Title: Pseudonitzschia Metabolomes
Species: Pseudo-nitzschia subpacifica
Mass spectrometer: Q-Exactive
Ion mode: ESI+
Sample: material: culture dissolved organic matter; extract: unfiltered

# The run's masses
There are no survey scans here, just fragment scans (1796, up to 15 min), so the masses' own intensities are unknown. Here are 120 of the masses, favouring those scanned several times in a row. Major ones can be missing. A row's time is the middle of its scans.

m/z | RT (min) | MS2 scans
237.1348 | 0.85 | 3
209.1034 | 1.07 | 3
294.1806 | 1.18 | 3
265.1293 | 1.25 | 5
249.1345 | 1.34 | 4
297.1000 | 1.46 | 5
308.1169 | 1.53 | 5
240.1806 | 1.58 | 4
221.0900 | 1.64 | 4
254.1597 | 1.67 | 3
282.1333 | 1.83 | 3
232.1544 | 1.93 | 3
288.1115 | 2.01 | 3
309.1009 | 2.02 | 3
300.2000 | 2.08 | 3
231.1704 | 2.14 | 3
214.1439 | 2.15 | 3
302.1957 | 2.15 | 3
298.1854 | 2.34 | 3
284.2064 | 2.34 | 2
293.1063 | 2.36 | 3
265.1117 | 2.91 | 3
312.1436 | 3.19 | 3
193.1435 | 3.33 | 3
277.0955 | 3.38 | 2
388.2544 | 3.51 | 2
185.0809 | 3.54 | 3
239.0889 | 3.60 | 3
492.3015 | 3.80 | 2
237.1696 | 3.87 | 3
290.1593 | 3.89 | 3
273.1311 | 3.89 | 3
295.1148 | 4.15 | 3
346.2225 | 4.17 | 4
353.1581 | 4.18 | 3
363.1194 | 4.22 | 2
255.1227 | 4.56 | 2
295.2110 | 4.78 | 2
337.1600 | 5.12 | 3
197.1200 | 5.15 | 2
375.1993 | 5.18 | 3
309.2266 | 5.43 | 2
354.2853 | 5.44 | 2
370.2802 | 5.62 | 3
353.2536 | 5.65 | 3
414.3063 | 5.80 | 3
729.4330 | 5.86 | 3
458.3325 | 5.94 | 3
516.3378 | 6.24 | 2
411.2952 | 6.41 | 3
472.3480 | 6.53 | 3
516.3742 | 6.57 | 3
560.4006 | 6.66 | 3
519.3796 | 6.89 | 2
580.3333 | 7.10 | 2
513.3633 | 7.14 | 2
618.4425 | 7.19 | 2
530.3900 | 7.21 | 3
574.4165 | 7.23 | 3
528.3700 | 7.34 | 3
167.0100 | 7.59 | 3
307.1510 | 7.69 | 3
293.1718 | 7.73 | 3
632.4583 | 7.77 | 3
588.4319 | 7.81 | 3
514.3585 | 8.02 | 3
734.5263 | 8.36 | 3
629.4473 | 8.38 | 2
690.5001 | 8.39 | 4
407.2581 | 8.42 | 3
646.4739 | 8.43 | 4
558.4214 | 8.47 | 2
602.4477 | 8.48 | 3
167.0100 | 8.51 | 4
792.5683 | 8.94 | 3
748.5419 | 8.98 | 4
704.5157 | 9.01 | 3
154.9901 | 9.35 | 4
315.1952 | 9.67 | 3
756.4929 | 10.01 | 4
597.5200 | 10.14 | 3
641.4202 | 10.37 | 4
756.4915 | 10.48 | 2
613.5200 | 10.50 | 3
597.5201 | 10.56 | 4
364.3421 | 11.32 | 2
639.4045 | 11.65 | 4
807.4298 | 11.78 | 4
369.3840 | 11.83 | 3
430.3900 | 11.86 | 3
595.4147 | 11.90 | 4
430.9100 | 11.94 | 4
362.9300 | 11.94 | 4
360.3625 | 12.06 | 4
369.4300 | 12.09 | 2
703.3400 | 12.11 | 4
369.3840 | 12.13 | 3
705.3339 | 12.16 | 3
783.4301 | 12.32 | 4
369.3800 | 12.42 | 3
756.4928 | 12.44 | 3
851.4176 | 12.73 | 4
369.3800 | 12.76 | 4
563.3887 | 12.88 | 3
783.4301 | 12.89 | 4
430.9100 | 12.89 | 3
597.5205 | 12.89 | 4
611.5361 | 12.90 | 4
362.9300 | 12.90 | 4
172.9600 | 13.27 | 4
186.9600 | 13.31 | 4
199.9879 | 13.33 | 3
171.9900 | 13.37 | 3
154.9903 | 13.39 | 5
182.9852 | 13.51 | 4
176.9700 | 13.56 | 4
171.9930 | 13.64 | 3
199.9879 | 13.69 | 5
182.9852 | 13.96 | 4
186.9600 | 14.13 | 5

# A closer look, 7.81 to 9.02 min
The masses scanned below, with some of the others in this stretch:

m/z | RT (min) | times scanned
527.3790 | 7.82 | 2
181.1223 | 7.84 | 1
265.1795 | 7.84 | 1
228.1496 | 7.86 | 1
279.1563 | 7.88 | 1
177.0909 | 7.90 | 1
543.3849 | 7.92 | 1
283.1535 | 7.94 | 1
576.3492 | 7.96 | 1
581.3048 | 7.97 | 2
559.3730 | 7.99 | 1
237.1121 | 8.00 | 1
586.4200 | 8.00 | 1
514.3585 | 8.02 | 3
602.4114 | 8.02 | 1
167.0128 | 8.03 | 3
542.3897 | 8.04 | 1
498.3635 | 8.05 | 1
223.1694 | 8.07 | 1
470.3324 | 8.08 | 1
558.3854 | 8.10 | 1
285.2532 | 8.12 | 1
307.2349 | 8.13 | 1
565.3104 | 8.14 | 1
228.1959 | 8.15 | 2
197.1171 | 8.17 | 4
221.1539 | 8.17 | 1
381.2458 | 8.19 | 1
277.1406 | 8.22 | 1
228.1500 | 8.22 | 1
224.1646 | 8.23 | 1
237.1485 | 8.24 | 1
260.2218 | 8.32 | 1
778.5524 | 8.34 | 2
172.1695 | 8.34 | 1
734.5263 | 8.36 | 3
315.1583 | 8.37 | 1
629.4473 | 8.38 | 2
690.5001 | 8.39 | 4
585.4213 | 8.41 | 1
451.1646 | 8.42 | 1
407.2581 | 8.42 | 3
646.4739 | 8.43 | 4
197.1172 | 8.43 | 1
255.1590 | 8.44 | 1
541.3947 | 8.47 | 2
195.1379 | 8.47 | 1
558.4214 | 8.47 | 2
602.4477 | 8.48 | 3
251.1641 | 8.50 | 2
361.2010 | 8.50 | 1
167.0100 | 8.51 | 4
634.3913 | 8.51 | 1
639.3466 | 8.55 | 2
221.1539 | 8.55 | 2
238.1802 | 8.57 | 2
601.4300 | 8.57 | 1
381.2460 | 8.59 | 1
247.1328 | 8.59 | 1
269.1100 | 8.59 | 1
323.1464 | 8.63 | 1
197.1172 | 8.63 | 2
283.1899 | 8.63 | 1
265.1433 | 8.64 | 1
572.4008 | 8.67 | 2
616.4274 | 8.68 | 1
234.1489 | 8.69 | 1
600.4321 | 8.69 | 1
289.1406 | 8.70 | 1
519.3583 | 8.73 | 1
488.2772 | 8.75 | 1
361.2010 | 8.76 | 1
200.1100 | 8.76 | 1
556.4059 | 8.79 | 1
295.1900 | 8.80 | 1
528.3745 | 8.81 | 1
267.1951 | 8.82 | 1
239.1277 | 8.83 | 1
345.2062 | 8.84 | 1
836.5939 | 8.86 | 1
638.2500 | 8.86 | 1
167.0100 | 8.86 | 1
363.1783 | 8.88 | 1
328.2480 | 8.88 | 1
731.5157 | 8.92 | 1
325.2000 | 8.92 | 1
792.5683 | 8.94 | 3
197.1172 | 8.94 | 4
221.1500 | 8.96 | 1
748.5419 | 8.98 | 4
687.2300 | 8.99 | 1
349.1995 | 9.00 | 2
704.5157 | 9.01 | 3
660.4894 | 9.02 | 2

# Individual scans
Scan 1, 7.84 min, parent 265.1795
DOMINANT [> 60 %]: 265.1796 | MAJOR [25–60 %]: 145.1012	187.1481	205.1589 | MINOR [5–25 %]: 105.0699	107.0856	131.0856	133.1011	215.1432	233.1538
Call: Ion formula C16H25O3+; adduct and structure open. Estimated probability 1.00.
Annotated peaks:
  105.0699 = C8H9+
  107.0856 = C8H11+
  131.0856 = C10H11+
  133.1011 = C10H13+
  145.1012 = C11H13+
  187.1481 = C14H19+ (loss of C2H6O3)
  205.1589 = C14H21O+ (loss of C2H4O2)
  215.1432 = C15H19O+
  233.1538 = C15H21O2+ (loss of CH4O)
  265.1796 = C16H25O3+ precursor

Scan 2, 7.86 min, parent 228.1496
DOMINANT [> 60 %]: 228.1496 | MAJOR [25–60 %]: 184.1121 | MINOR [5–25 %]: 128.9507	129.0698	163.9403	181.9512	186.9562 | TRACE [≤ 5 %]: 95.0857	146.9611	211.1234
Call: Ion formula probably C14H18N3+.

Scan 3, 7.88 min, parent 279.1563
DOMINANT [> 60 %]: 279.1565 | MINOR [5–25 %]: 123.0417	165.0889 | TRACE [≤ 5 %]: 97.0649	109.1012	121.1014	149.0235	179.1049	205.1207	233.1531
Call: Ion formula probably C14H24NaO4+. This ion alone may not settle the call. Estimated probability 0.64.
Annotated peaks:
  97.0649 = C6H9O+
  109.1012 = C8H13+
  121.1014 = C9H13+
  123.0417 = C5H8NaO2+
  165.0889 = C8H14NaO2+
  179.1049 = C9H16NaO2+
  205.1207 = C11H18NaO2+ (loss of C3H6O2)
  279.1565 = C14H24NaO4+ precursor

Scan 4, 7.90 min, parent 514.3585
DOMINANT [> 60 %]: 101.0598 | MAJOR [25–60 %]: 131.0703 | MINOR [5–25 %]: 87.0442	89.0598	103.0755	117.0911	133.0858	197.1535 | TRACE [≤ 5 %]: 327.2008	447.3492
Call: C24H52NO10+; most likely C24H48O10 as [M+NH4]+. No structure assigned. Estimated probability 0.90.
Annotated peaks:
  87.0442 = C4H7O2+
  89.0598 = C4H9O2+
  101.0598 = C5H9O2+
  103.0755 = C5H11O2+
  117.0911 = C6H13O2+
  131.0703 = C6H11O3+
  133.0858 = C6H13O3+
  197.1535 = C12H21O2+

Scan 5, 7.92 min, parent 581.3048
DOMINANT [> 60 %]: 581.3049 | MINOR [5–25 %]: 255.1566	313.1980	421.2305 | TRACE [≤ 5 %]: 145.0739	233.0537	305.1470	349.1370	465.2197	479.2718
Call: Ion formula probably C27H46N2NaO10+. Estimated probability 0.54.
Annotated peaks:
  145.0739 = C7H10N2Na+
  233.0537 = C9H10N2NaO4+
  255.1566 = C12H24NaO4+
  305.1470 = C14H22N2NaO4+
  349.1370 = C15H22N2NaO6+
  421.2305 = C20H34N2NaO6+
  465.2197 = C21H34N2NaO8+
  479.2718 = C23H40N2NaO7+
  581.3049 = C27H46N2NaO10+ precursor

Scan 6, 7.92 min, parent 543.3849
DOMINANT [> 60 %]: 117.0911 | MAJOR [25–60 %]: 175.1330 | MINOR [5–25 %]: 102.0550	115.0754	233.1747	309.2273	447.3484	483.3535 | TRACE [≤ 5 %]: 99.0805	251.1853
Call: By mass alone: 117.0911 C6H13O2+, 115.0754 C6H11O2+, 102.0550 C4H8NO2+.

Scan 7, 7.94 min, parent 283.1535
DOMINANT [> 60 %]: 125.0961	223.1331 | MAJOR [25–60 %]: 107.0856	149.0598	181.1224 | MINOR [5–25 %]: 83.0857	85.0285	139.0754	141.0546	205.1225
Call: C15H23O5+; most likely C15H22O5 as [M+H]+. No structure assigned. Estimated probability 0.89.
Annotated peaks:
  83.0857 = C6H11+
  85.0285 = C4H5O2+
  107.0856 = C8H11+
  125.0961 = C8H13O+
  139.0754 = C8H11O2+
  141.0546 = C7H9O3+
  149.0598 = C9H9O2+
  181.1224 = C11H17O2+
  205.1225 = C13H17O2+ (loss of C2H6O3)
  223.1331 = C13H19O3+ (loss of C2H4O2)

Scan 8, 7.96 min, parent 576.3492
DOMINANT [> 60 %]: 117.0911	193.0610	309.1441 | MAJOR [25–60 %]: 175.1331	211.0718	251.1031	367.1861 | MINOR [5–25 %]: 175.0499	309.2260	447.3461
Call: C27H50N3O10+; most likely C27H46N2O10 as [M+NH4]+. No structure assigned. This ion alone may not settle the call. Estimated probability 0.74.
Annotated peaks:
  117.0911 = C6H13O2+
  175.0499 = C9H7N2O2+
  175.1331 = C9H19O3+
  193.0610 = C9H9N2O3+
  211.0718 = C9H11N2O4+
  251.1031 = C12H15N2O4+
  309.1441 = C15H21N2O5+
  447.3461 = C26H45N3O3+•

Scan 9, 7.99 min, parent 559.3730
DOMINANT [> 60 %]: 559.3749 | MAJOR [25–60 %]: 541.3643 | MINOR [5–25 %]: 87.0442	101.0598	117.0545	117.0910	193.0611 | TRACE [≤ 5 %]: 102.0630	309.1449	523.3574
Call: Tentative formulas, best first: C32H51N2O6+ 0.68. If C32H51N2O6+: assigned ions: 541.3643 C32H49N2O5+, 309.1449 C15H21N2O5+, 193.0611 C9H9N2O3+, 117.0910 C6H13O2+, 117.0545 C5H9O3+, 101.0598 C5H9O2+, 87.0442 C4H7O2+.

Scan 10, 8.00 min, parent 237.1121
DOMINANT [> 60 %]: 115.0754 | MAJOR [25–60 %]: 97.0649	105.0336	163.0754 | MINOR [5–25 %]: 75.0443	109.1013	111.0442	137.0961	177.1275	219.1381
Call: C13H17O4+; most likely C13H16O4 as [M+H]+. No structure assigned. Estimated probability 0.94. Class: Benzene and substituted derivatives.
Annotated peaks:
  75.0443 = C3H7O2+
  97.0649 = C6H9O+
  105.0336 = C7H5O+
  109.1013 = C8H13+
  111.0442 = C6H7O2+
  115.0754 = C6H11O2+
  137.0961 = C9H13O+
  163.0754 = C10H11O2+ (loss of C3H6O2)

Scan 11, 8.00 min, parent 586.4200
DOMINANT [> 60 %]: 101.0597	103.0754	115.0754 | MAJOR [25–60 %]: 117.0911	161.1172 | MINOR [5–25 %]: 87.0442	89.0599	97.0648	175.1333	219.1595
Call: By mass alone: 161.1172 C8H17O3+, 117.0911 C6H13O2+, 115.0754 C6H11O2+, 103.0754 C5H11O2+, 101.0597 C5H9O2+, 97.0648 C6H9O+, 89.0599 C4H9O2+, 87.0442 C4H7O2+.

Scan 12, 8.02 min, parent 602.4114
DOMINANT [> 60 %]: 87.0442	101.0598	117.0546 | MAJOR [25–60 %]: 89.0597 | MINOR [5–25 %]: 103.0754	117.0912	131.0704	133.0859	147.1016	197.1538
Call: C28H60NO12+; most likely C28H56O12 as [M+NH4]+. No structure assigned. Estimated probability 0.96.
Structure candidates for C28H56O12 [M+NH4]+, most likely first:
  CCCCCCOCCOCCOCCOCCOCCOCCOCCOCCOCCOCCC(=O)OC: 31%
  CCOC(=O)CCOCCOCCOCCOCCOCCOCCOCCOCCOCCOCC(C)CC: 5%
  other: 64%
Annotated peaks:
  87.0442 = C4H7O2+
  89.0597 = C4H9O2+
  101.0598 = C5H9O2+
  103.0754 = C5H11O2+
  117.0546 = C5H9O3+
  117.0912 = C6H13O2+
  131.0704 = C6H11O3+
  133.0859 = C6H13O3+
  147.1016 = C7H15O3+
  197.1538 = C12H21O2+

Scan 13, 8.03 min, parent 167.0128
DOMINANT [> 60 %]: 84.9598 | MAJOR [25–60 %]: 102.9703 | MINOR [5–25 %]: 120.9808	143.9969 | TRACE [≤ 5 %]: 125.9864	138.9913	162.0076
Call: Reads as inorganic or metal-containing ion. Estimated probability 0.80.

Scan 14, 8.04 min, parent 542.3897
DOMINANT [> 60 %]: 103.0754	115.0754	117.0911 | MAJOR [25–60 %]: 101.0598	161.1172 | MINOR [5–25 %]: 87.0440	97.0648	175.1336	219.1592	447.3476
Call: Ion formula probably C26H56NO10+. Estimated probability 0.53.
Annotated peaks:
  87.0440 = C4H7O2+
  97.0648 = C6H9O+
  101.0598 = C5H9O2+
  103.0754 = C5H11O2+
  115.0754 = C6H11O2+
  117.0911 = C6H13O2+
  161.1172 = C8H17O3+
  175.1336 = C9H19O3+
  219.1592 = C11H23O4+

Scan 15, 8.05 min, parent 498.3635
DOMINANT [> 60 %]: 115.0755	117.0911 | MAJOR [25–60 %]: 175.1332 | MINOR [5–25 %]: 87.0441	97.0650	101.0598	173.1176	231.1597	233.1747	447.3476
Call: C24H52NO9+; most likely C24H48O9 as [M+NH4]+. No structure assigned. Estimated probability 0.91.
Annotated peaks:
  87.0441 = C4H7O2+
  97.0650 = C6H9O+
  101.0598 = C5H9O2+
  115.0755 = C6H11O2+
  117.0911 = C6H13O2+
  173.1176 = C9H17O3+
  175.1332 = C9H19O3+
  231.1597 = C12H23O4+
  233.1747 = C12H25O4+

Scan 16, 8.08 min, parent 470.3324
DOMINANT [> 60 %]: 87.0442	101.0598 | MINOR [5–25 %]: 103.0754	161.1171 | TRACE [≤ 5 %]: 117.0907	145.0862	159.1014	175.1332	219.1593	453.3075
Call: C22H48NO9+; most likely C22H44O9 as [M+NH4]+. No structure assigned. Estimated probability 0.93.
Annotated peaks:
  87.0442 = C4H7O2+
  101.0598 = C5H9O2+
  103.0754 = C5H11O2+
  117.0907 = C6H13O2+
  161.1171 = C8H17O3+

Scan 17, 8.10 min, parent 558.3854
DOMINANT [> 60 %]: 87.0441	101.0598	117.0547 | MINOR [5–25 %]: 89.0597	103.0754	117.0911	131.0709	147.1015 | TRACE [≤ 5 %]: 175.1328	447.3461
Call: C26H56NO11+; most likely C26H52O11 as [M+NH4]+. No structure assigned. Estimated probability 0.84.
Structure candidates for C26H52O11 [M+NH4]+, most likely first:
  CCOC(=O)CCOCCOCCOCCOCCOCCOCCOCCOCCOCC(C)CC: 5%
  CCCCCCOCCOCCOCCOCCOCCOCCOCCOCCOCCC(=O)OC: 5%
  other: 90%
Annotated peaks:
  87.0441 = C4H7O2+
  89.0597 = C4H9O2+
  101.0598 = C5H9O2+
  103.0754 = C5H11O2+
  117.0547 = C5H9O3+
  117.0911 = C6H13O2+
  131.0709 = C6H11O3+
  147.1015 = C7H15O3+
  175.1328 = C9H19O3+

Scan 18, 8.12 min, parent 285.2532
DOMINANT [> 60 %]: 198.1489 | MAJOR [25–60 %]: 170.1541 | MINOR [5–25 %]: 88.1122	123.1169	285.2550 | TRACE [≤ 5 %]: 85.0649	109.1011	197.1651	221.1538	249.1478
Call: Tentatively N,N'-dipentylhexanediamide, CCCCCNC(=O)CCCCC(=O)NCCCCC (C16H32N2O2, [M+H]+). Estimated probability 0.58. Class: Fatty Acyls.
Structure candidates for C16H32N2O2 [M+H]+, most likely first:
  N,N'-dipentylhexanediamide, CCCCCNC(=O)CCCCC(=O)NCCCCC: 58%
  N,N'-bis(3-methylbutyl)hexanediamide, CC(C)CCNC(=O)CCCCC(=O)NCCC(C)C: 6%
  other: 36%
Annotated peaks:
  85.0649 = C5H9O+
  88.1122 = C5H14N+
  123.1169 = C9H15+
  170.1541 = C10H20NO+
  198.1489 = C11H20NO2+ (loss of C5H13N)
  285.2550 = C16H33N2O2+ precursor

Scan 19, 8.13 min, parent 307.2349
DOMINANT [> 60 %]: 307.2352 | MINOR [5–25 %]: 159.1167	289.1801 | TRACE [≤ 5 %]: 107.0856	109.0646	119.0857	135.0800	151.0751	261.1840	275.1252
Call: Appears at about the same time as scan 18, and together they fit one molecule, C16H32N2O2, as [M+H]+ there and [M+Na]+ here. The ion is then C16H32N2NaO2+.

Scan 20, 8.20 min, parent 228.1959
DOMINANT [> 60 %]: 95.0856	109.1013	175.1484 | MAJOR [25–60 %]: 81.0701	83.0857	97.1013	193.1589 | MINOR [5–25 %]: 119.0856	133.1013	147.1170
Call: Ion formula C13H26NO2+; adduct and structure open. Estimated probability 1.00. Class: Fatty Acyls.
Annotated peaks:
  81.0701 = C6H9+
  83.0857 = C6H11+
  95.0856 = C7H11+
  97.1013 = C7H13+
  109.1013 = C8H13+
  119.0856 = C9H11+
  133.1013 = C10H13+
  147.1170 = C11H15+
  175.1484 = C13H19+ (loss of 2 H2O + NH3)
  193.1589 = C13H21O+ (loss of H2O + NH3)

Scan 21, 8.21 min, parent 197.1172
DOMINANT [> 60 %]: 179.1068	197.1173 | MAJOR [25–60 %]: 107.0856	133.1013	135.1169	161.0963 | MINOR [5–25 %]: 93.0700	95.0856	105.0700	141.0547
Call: Neutral formula C11H16O3 ([M+H]+); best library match Loliolide, SMILES CC1(C)CC(O)CC2(C)OC(=O)C=C12. No standard was run, so an isomer is possible. Compound class: Organoheterocyclic compounds / Benzofurans.
Annotated peaks:
  93.0700 = C7H9+
  95.0856 = C7H11+
  105.0700 = C8H9+ (loss of C3H8O3)
  107.0856 = C8H11+ (loss of C3H6O3)
  133.1013 = C10H13+ (loss of CH2O2 + H2O)
  135.1169 = C10H15+ (loss of CH2O3)
  161.0963 = C11H13O+ (loss of 2 H2O)
  179.1068 = C11H15O2+ (loss of H2O)
  197.1173 = C11H17O3+ precursor

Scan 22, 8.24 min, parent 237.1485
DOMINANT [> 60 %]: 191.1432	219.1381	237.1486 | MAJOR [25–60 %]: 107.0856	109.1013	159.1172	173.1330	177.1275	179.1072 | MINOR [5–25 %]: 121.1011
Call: C14H21O3+; most likely C14H20O3 as [M+H]+. No structure assigned. Estimated probability 0.76.
Annotated peaks:
  107.0856 = C8H11+
  109.1013 = C8H13+
  121.1011 = C9H13+
  159.1172 = C12H15+ (loss of C2H6O3)
  173.1330 = C13H17+ (loss of CH2O2 + H2O)
  177.1275 = C12H17O+ (loss of C2H4O2)
  179.1072 = C11H15O2+ (loss of C3H6O)
  191.1432 = C13H19O+ (loss of CH2O2)
  219.1381 = C14H19O2+ (loss of H2O)
  237.1486 = C14H21O3+ precursor

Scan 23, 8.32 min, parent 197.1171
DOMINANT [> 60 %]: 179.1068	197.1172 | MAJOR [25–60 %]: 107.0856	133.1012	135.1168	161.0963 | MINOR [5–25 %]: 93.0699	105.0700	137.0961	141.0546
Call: [M+H]+ of Loliolide (C11H16O3); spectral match. CC1(C)CC(O)CC2(C)OC(=O)C=C12. Compound class: Benzofurans.
Annotated peaks:
  93.0699 = C7H9+
  105.0700 = C8H9+ (loss of C3H8O3)
  107.0856 = C8H11+ (loss of C3H6O3)
  133.1012 = C10H13+ (loss of CH2O2 + H2O)
  135.1168 = C10H15+ (loss of CH2O3)
  137.0961 = C9H13O+ (loss of C2H4O2)
  161.0963 = C11H13O+ (loss of 2 H2O)
  179.1068 = C11H15O2+ (loss of H2O)
  197.1172 = C11H17O3+ precursor

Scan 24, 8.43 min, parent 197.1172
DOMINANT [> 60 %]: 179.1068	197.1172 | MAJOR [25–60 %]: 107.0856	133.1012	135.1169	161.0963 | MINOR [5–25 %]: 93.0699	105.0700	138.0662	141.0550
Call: Level 2: Loliolide | C11H16O3 | [M+H]+ | CC1(C)CC(O)CC2(C)OC(=O)C=C12. Class: Organoheterocyclic compounds > Benzofurans.
Annotated peaks:
  93.0699 = C7H9+
  105.0700 = C8H9+ (loss of C3H8O3)
  107.0856 = C8H11+ (loss of C3H6O3)
  133.1012 = C10H13+ (loss of CH2O2 + H2O)
  135.1169 = C10H15+ (loss of CH2O3)
  161.0963 = C11H13O+ (loss of 2 H2O)
  179.1068 = C11H15O2+ (loss of H2O)
  197.1172 = C11H17O3+ precursor

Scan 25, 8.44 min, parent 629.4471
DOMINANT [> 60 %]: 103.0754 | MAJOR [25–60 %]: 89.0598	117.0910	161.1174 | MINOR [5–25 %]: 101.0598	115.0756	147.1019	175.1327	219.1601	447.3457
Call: C31H65O12+; most likely C31H64O12 as [M+H]+. No structure assigned. Estimated probability 0.91. Class: Organooxygen compounds.
Structure candidates for C31H64O12 [M+H]+, most likely first:
  COCC(O)COC(C)COC(C)COC(C)COC(C)COC(C)COC(C)COC(C)COC(C)COC(C)CO: 16%
  COCCOCCOCCOC(C)COC(C)COC(C)COC(C)COC(C)COC(C)COC(C)COCCOC (in silico): 4%
  other: 80%
Annotated peaks:
  89.0598 = C4H9O2+
  101.0598 = C5H9O2+
  103.0754 = C5H11O2+
  115.0756 = C6H11O2+
  117.0910 = C6H13O2+
  147.1019 = C7H15O3+
  161.1174 = C8H17O3+
  175.1327 = C9H19O3+
  219.1601 = C11H23O4+

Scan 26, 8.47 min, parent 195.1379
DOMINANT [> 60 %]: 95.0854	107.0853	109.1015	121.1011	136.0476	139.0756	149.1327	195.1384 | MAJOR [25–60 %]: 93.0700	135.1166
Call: C12H19O2+; most likely C12H18O2 as [M+H]+. No structure assigned. Estimated probability 0.85.
Annotated peaks:
  93.0700 = C7H9+
  95.0854 = C7H11+
  107.0853 = C8H11+ (loss of C4H8O2)
  109.1015 = C8H13+ (loss of C4H6O2)
  121.1011 = C9H13+ (loss of C3H6O2)
  135.1166 = C10H15+ (loss of C2H4O2)
  139.0756 = C8H11O2+ (loss of C4H8)
  149.1327 = C11H17+ (loss of CH2O2)
  195.1384 = C12H19O2+ precursor

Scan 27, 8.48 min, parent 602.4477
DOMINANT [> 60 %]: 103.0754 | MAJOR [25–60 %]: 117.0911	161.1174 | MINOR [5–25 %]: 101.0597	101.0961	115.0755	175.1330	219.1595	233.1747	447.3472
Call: C29H64NO11+; most likely C29H60O11 as [M+NH4]+. No structure assigned. Estimated probability 0.98.
Annotated peaks:
  101.0597 = C5H9O2+
  101.0961 = C6H13O+
  103.0754 = C5H11O2+
  115.0755 = C6H11O2+
  117.0911 = C6H13O2+
  161.1174 = C8H17O3+
  175.1330 = C9H19O3+
  219.1595 = C11H23O4+
  233.1747 = C12H25O4+

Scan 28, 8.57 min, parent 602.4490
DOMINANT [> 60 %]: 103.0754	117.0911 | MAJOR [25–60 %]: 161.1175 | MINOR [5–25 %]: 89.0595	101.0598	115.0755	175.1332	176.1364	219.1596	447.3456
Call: C29H64NO11+; most likely C29H60O11 as [M+NH4]+. No structure assigned. Estimated probability 0.97.
Annotated peaks:
  89.0595 = C4H9O2+
  101.0598 = C5H9O2+
  103.0754 = C5H11O2+
  115.0755 = C6H11O2+
  117.0911 = C6H13O2+
  161.1175 = C8H17O3+
  175.1332 = C9H19O3+
  219.1596 = C11H23O4+

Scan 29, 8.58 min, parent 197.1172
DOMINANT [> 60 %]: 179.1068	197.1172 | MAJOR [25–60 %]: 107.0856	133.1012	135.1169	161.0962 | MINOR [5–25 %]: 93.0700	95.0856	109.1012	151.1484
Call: C11H16O3, seen as [M+H]+. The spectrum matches Loliolide, CC1(C)CC(O)CC2(C)OC(=O)C=C12 (MSI level 2). Compound class: Benzofurans.
Annotated peaks:
  93.0700 = C7H9+
  95.0856 = C7H11+
  107.0856 = C8H11+ (loss of C3H6O3)
  109.1012 = C8H13+ (loss of C3H4O3)
  133.1012 = C10H13+ (loss of CH2O2 + H2O)
  135.1169 = C10H15+ (loss of CH2O3)
  161.0962 = C11H13O+ (loss of 2 H2O)
  179.1068 = C11H15O2+ (loss of H2O)
  197.1172 = C11H17O3+ precursor

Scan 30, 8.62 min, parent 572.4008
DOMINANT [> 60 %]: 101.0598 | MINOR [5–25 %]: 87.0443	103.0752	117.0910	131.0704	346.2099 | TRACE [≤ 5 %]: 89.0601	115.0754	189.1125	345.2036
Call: C27H58NO11+; most likely C27H54O11 as [M+NH4]+. No structure assigned. Estimated probability 0.93. Class: Organooxygen compounds.
Annotated peaks:
  87.0443 = C4H7O2+
  101.0598 = C5H9O2+
  103.0752 = C5H11O2+
  117.0910 = C6H13O2+
  131.0704 = C6H11O3+

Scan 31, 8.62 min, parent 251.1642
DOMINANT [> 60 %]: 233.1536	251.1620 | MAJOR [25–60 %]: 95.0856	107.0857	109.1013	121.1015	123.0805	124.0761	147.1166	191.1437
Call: Level 3: C15H22O3 | [M+H]+ | 3a-hydroxy-3,5a,9-trimethyl-2H,3H,3aH,4H,5H,5aH,6H,7H,8H,9bH-naphtho[1,2-b]furan-2-one or isomer | C1CC(C)=C2C3OC(=O)C(C)C3(O)CCC2(C)C1. Compound class: Lipids and lipid-like molecules > Prenol lipids.
Annotated peaks:
  95.0856 = C7H11+
  107.0857 = C8H11+
  109.1013 = C8H13+
  121.1015 = C9H13+
  123.0805 = C8H11O+
  147.1166 = C11H15+
  233.1536 = C15H21O2+ (loss of H2O)
  251.1620 = C15H23O3+ precursor

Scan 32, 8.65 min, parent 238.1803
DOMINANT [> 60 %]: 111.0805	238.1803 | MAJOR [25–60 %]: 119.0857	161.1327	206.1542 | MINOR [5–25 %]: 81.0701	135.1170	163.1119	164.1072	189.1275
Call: Ion formula C14H24NO2+; adduct and structure open. Estimated probability 0.95.
Annotated peaks:
  81.0701 = C6H9+
  111.0805 = C7H11O+
  119.0857 = C9H11+
  135.1170 = C10H15+
  161.1327 = C12H17+ (loss of C2H7NO2)
  163.1119 = C11H15O+ (loss of C3H9NO)
  164.1072 = C10H14NO+ (loss of C4H10O)
  189.1275 = C13H17O+
  206.1542 = C13H20NO+ (loss of CH4O)
  238.1803 = C14H24NO2+ precursor

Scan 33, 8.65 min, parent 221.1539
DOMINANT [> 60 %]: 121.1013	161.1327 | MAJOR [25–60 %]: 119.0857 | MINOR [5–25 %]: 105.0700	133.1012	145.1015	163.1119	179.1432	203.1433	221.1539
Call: Ion formula C14H21O2+; adduct and structure open. Estimated probability 1.00.
Annotated peaks:
  105.0700 = C8H9+
  119.0857 = C9H11+
  121.1013 = C9H13+
  133.1012 = C10H13+ (loss of C4H8O2)
  145.1015 = C11H13+ (loss of C3H8O2)
  161.1327 = C12H17+ (loss of C2H4O2)
  163.1119 = C11H15O+ (loss of C3H6O)
  179.1432 = C12H19O+ (loss of C2H2O)
  203.1433 = C14H19O+ (loss of H2O)
  221.1539 = C14H21O2+ precursor

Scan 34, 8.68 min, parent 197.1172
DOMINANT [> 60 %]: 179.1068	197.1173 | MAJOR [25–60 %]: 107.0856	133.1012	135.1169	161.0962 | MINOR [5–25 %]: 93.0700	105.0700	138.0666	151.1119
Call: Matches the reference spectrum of Loliolide. Formula C11H16O3, ion [M+H]+, structure CC1(C)CC(O)CC2(C)OC(=O)C=C12. (Organoheterocyclic compounds > Benzofurans).
Annotated peaks:
  93.0700 = C7H9+
  105.0700 = C8H9+ (loss of C3H8O3)
  107.0856 = C8H11+ (loss of C3H6O3)
  133.1012 = C10H13+ (loss of CH2O2 + H2O)
  135.1169 = C10H15+ (loss of CH2O3)
  151.1119 = C10H15O+ (loss of CH2O2)
  161.0962 = C11H13O+ (loss of 2 H2O)
  179.1068 = C11H15O2+ (loss of H2O)
  197.1173 = C11H17O3+ precursor

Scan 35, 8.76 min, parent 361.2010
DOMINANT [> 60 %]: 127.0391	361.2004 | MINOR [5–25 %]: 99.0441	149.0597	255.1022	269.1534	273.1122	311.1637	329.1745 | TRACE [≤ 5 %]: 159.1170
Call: Ion formula C21H29O5+; adduct and structure open. Estimated probability 0.98.
Annotated peaks:
  99.0441 = C5H7O2+
  127.0391 = C6H7O3+
  149.0597 = C9H9O2+
  159.1170 = C12H15+
  269.1534 = C18H21O2+ (loss of C3H8O3)
  273.1122 = C16H17O4+ (loss of C5H12O)
  311.1637 = C20H23O3+
  329.1745 = C20H25O4+ (loss of CH4O)
  361.2004 = C21H29O5+ precursor

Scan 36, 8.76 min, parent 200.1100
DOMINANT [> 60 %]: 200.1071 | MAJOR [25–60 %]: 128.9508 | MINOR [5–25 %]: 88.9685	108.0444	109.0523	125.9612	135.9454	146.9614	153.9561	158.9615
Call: Not annotated.

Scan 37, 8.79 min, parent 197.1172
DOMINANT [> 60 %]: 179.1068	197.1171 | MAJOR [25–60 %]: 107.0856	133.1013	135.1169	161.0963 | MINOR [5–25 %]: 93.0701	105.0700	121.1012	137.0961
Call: Putatively Loliolide (C11H16O3, [M+H]+): C1C(O)CC2(C)OC(=O)C=C2C1(C)C. Compound class: Benzofurans.
Annotated peaks:
  93.0701 = C7H9+
  105.0700 = C8H9+ (loss of C3H8O3)
  107.0856 = C8H11+ (loss of C3H6O3)
  133.1013 = C10H13+ (loss of CH2O2 + H2O)
  135.1169 = C10H15+ (loss of CH2O3)
  137.0961 = C9H13O+ (loss of C2H4O2)
  161.0963 = C11H13O+ (loss of 2 H2O)
  179.1068 = C11H15O2+ (loss of H2O)
  197.1171 = C11H17O3+ precursor

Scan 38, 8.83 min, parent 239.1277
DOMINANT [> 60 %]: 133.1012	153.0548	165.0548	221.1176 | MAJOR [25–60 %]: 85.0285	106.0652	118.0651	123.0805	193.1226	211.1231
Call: Ion formula C13H19O4+; adduct and structure open. Estimated probability 0.99.
Annotated peaks:
  85.0285 = C4H5O2+
  123.0805 = C8H11O+
  133.1012 = C10H13+
  153.0548 = C8H9O3+ (loss of C5H10O)
  165.0548 = C9H9O3+ (loss of C4H10O)
  193.1226 = C12H17O2+ (loss of CH2O2)
  221.1176 = C13H17O3+ (loss of H2O)

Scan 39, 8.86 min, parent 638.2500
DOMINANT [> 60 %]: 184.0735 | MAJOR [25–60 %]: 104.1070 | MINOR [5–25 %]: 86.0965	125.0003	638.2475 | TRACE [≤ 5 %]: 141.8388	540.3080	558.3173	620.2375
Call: By mass alone: 104.1070 C5H14NO+, 86.0965 C5H12N+.

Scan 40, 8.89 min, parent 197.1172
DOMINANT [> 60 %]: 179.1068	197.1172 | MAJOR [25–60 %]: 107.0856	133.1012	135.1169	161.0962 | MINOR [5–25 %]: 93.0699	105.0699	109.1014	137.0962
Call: [M+H]+, C11H16O3, C1(O)CC(C)(C)C2=CC(=O)OC2(C)C1, Loliolide [level 2]. Belongs to Benzofurans.
Annotated peaks:
  93.0699 = C7H9+
  105.0699 = C8H9+ (loss of C3H8O3)
  107.0856 = C8H11+ (loss of C3H6O3)
  109.1014 = C8H13+ (loss of C3H4O3)
  133.1012 = C10H13+ (loss of CH2O2 + H2O)
  135.1169 = C10H15+ (loss of CH2O3)
  137.0962 = C9H13O+ (loss of C2H4O2)
  161.0962 = C11H13O+ (loss of 2 H2O)
  179.1068 = C11H15O2+ (loss of H2O)
  197.1172 = C11H17O3+ precursor

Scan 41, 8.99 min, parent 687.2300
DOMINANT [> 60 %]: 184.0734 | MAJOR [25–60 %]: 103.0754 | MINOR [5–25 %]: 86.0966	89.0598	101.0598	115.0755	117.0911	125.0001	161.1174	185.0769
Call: By mass alone: 161.1174 C8H17O3+, 117.0911 C6H13O2+, 115.0755 C6H11O2+, 103.0754 C5H11O2+, 101.0598 C5H9O2+, 89.0598 C4H9O2+, 86.0966 C5H12N+.

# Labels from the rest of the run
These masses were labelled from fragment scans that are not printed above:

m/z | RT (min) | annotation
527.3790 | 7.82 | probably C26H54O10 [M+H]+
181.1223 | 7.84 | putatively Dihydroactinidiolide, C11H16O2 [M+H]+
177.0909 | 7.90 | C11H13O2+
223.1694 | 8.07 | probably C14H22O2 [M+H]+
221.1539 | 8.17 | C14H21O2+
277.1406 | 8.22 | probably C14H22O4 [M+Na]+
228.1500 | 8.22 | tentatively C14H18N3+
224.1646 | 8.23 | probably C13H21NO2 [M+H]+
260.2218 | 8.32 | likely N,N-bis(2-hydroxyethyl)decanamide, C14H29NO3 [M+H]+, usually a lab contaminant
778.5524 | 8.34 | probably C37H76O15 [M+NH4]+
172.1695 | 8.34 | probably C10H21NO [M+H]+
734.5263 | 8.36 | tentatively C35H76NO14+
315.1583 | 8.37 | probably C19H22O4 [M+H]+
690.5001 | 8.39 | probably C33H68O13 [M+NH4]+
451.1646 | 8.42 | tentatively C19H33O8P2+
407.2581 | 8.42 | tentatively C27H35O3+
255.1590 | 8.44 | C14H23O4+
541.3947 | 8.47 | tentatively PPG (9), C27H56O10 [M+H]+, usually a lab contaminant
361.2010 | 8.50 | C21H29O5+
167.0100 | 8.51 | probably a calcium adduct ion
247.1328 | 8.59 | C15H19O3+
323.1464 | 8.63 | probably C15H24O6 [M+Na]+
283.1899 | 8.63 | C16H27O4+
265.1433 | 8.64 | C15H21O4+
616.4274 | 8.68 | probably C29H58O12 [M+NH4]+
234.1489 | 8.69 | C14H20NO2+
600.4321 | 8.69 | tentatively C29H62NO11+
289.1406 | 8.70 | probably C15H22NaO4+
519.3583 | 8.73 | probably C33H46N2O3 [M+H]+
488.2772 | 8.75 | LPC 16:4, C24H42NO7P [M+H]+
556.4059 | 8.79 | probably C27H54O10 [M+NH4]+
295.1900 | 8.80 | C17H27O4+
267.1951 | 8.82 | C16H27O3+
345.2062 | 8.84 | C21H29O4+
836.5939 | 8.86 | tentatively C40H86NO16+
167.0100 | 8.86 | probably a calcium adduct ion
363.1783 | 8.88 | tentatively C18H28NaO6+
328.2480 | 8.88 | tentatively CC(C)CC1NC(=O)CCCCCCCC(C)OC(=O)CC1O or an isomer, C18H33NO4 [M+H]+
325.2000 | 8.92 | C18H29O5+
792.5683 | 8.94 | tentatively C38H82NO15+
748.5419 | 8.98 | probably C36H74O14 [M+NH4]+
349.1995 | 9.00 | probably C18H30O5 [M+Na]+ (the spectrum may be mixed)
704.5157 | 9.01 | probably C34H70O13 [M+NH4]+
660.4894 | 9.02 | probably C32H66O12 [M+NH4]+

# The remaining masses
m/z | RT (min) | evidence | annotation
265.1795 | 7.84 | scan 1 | C16H25O3+
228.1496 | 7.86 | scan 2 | tentatively C14H18N3+
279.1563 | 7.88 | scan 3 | tentatively C14H24NaO4+
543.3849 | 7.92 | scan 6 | unknown
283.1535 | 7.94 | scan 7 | probably C15H22O5 [M+H]+
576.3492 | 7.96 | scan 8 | probably C27H46N2O10 [M+NH4]+
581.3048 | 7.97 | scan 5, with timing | probably [M+Na]+ of the molecule that gives 576.3492 (C27H46N2O10)
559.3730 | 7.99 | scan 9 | unknown
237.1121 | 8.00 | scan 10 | probably C13H16O4 [M+H]+
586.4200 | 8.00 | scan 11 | unknown
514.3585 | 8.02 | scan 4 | probably C24H48O10 [M+NH4]+
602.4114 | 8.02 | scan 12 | probably C28H56O12 [M+NH4]+
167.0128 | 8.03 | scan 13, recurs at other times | probably an inorganic or metal-containing ion (perhaps background, or a peak's tail)
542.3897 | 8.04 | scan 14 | tentatively C26H56NO10+
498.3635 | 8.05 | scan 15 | probably C24H48O9 [M+NH4]+
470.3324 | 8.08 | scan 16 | probably C22H44O9 [M+NH4]+
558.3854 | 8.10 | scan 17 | probably C26H52O11 [M+NH4]+
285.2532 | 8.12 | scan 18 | tentatively N,N'-dipentylhexanediamide, C16H32N2O2 [M+H]+, usually a lab contaminant
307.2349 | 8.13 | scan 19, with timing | probably [M+Na]+ of the molecule that gives 285.2532 (tentatively N,N'-dipentylhexanediamide), usually a lab contaminant
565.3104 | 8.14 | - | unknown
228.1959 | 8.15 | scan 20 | C13H26NO2+
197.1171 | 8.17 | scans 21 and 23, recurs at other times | putatively Loliolide, C11H16O3 [M+H]+ (perhaps background, or a peak's tail)
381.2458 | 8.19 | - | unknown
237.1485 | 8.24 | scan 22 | probably C14H20O3 [M+H]+
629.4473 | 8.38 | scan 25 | probably C31H64O12 [M+H]+
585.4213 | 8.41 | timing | probably [M+H]+ of the molecule that gives 602.4477 (C29H60O11)
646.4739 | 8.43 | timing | probably [M+NH4]+ of the molecule that gives 629.4473 (C31H64O12)
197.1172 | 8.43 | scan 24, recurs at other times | putatively Loliolide, C11H16O3 [M+H]+ (perhaps background, or a peak's tail)
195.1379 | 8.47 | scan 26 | probably C12H18O2 [M+H]+
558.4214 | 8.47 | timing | probably [M+NH4]+ of the molecule that gives 541.3947 (tentatively PPG (9)), usually a lab contaminant
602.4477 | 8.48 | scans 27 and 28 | probably C29H60O11 [M+NH4]+
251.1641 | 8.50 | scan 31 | tentatively 3a-hydroxy-3,5a,9-trimethyl-2H,3H,3aH,4H,5H,5aH,6H,7H,8H,9bH-naphtho[1,2-b]furan-2-one or an isomer, C15H22O3 [M+H]+
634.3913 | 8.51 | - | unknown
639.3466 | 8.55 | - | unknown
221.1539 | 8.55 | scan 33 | C14H21O2+
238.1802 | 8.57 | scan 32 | C14H24NO2+
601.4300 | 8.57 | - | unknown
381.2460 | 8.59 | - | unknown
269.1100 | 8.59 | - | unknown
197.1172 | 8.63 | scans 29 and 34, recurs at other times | putatively Loliolide, C11H16O3 [M+H]+ (perhaps background, or a peak's tail)
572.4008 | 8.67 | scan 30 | probably C27H54O11 [M+NH4]+
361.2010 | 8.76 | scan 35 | C21H29O5+
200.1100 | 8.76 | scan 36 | unknown
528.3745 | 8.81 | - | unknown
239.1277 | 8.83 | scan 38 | C13H19O4+
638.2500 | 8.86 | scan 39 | unknown
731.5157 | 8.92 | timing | probably [M+H]+ of the molecule that gives 748.5419 (C36H74O14)
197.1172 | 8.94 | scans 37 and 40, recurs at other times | putatively Loliolide, C11H16O3 [M+H]+ (perhaps background, or a peak's tail)
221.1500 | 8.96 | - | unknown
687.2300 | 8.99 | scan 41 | unknown

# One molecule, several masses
- At 7.96 min, 2 masses probably come from one molecule, C27H46N2O10: 576.3492 [M+NH4]+ and 581.3048 [M+Na]+.
- At 8.12 min, 2 masses probably come from one molecule, tentatively N,N'-dipentylhexanediamide (C16H32N2O2), usually a lab contaminant: 285.2532 [M+H]+ and 307.2349 [M+Na]+.
- At 8.38 min, 2 masses probably come from one molecule, C31H64O12: 629.4473 [M+H]+ and 646.4739 [M+NH4]+.
- At 8.47 min, 2 masses probably come from one molecule, tentatively PPG (9) (C27H56O10), usually a lab contaminant: 541.3947 [M+H]+ and 558.4214 [M+NH4]+.
- At 8.48 min, 2 masses probably come from one molecule, C29H60O11: 602.4477 [M+NH4]+ and 585.4213 [M+H]+.
- At 8.98 min, 2 masses probably come from one molecule, C36H74O14: 748.5419 [M+NH4]+ and 731.5157 [M+H]+.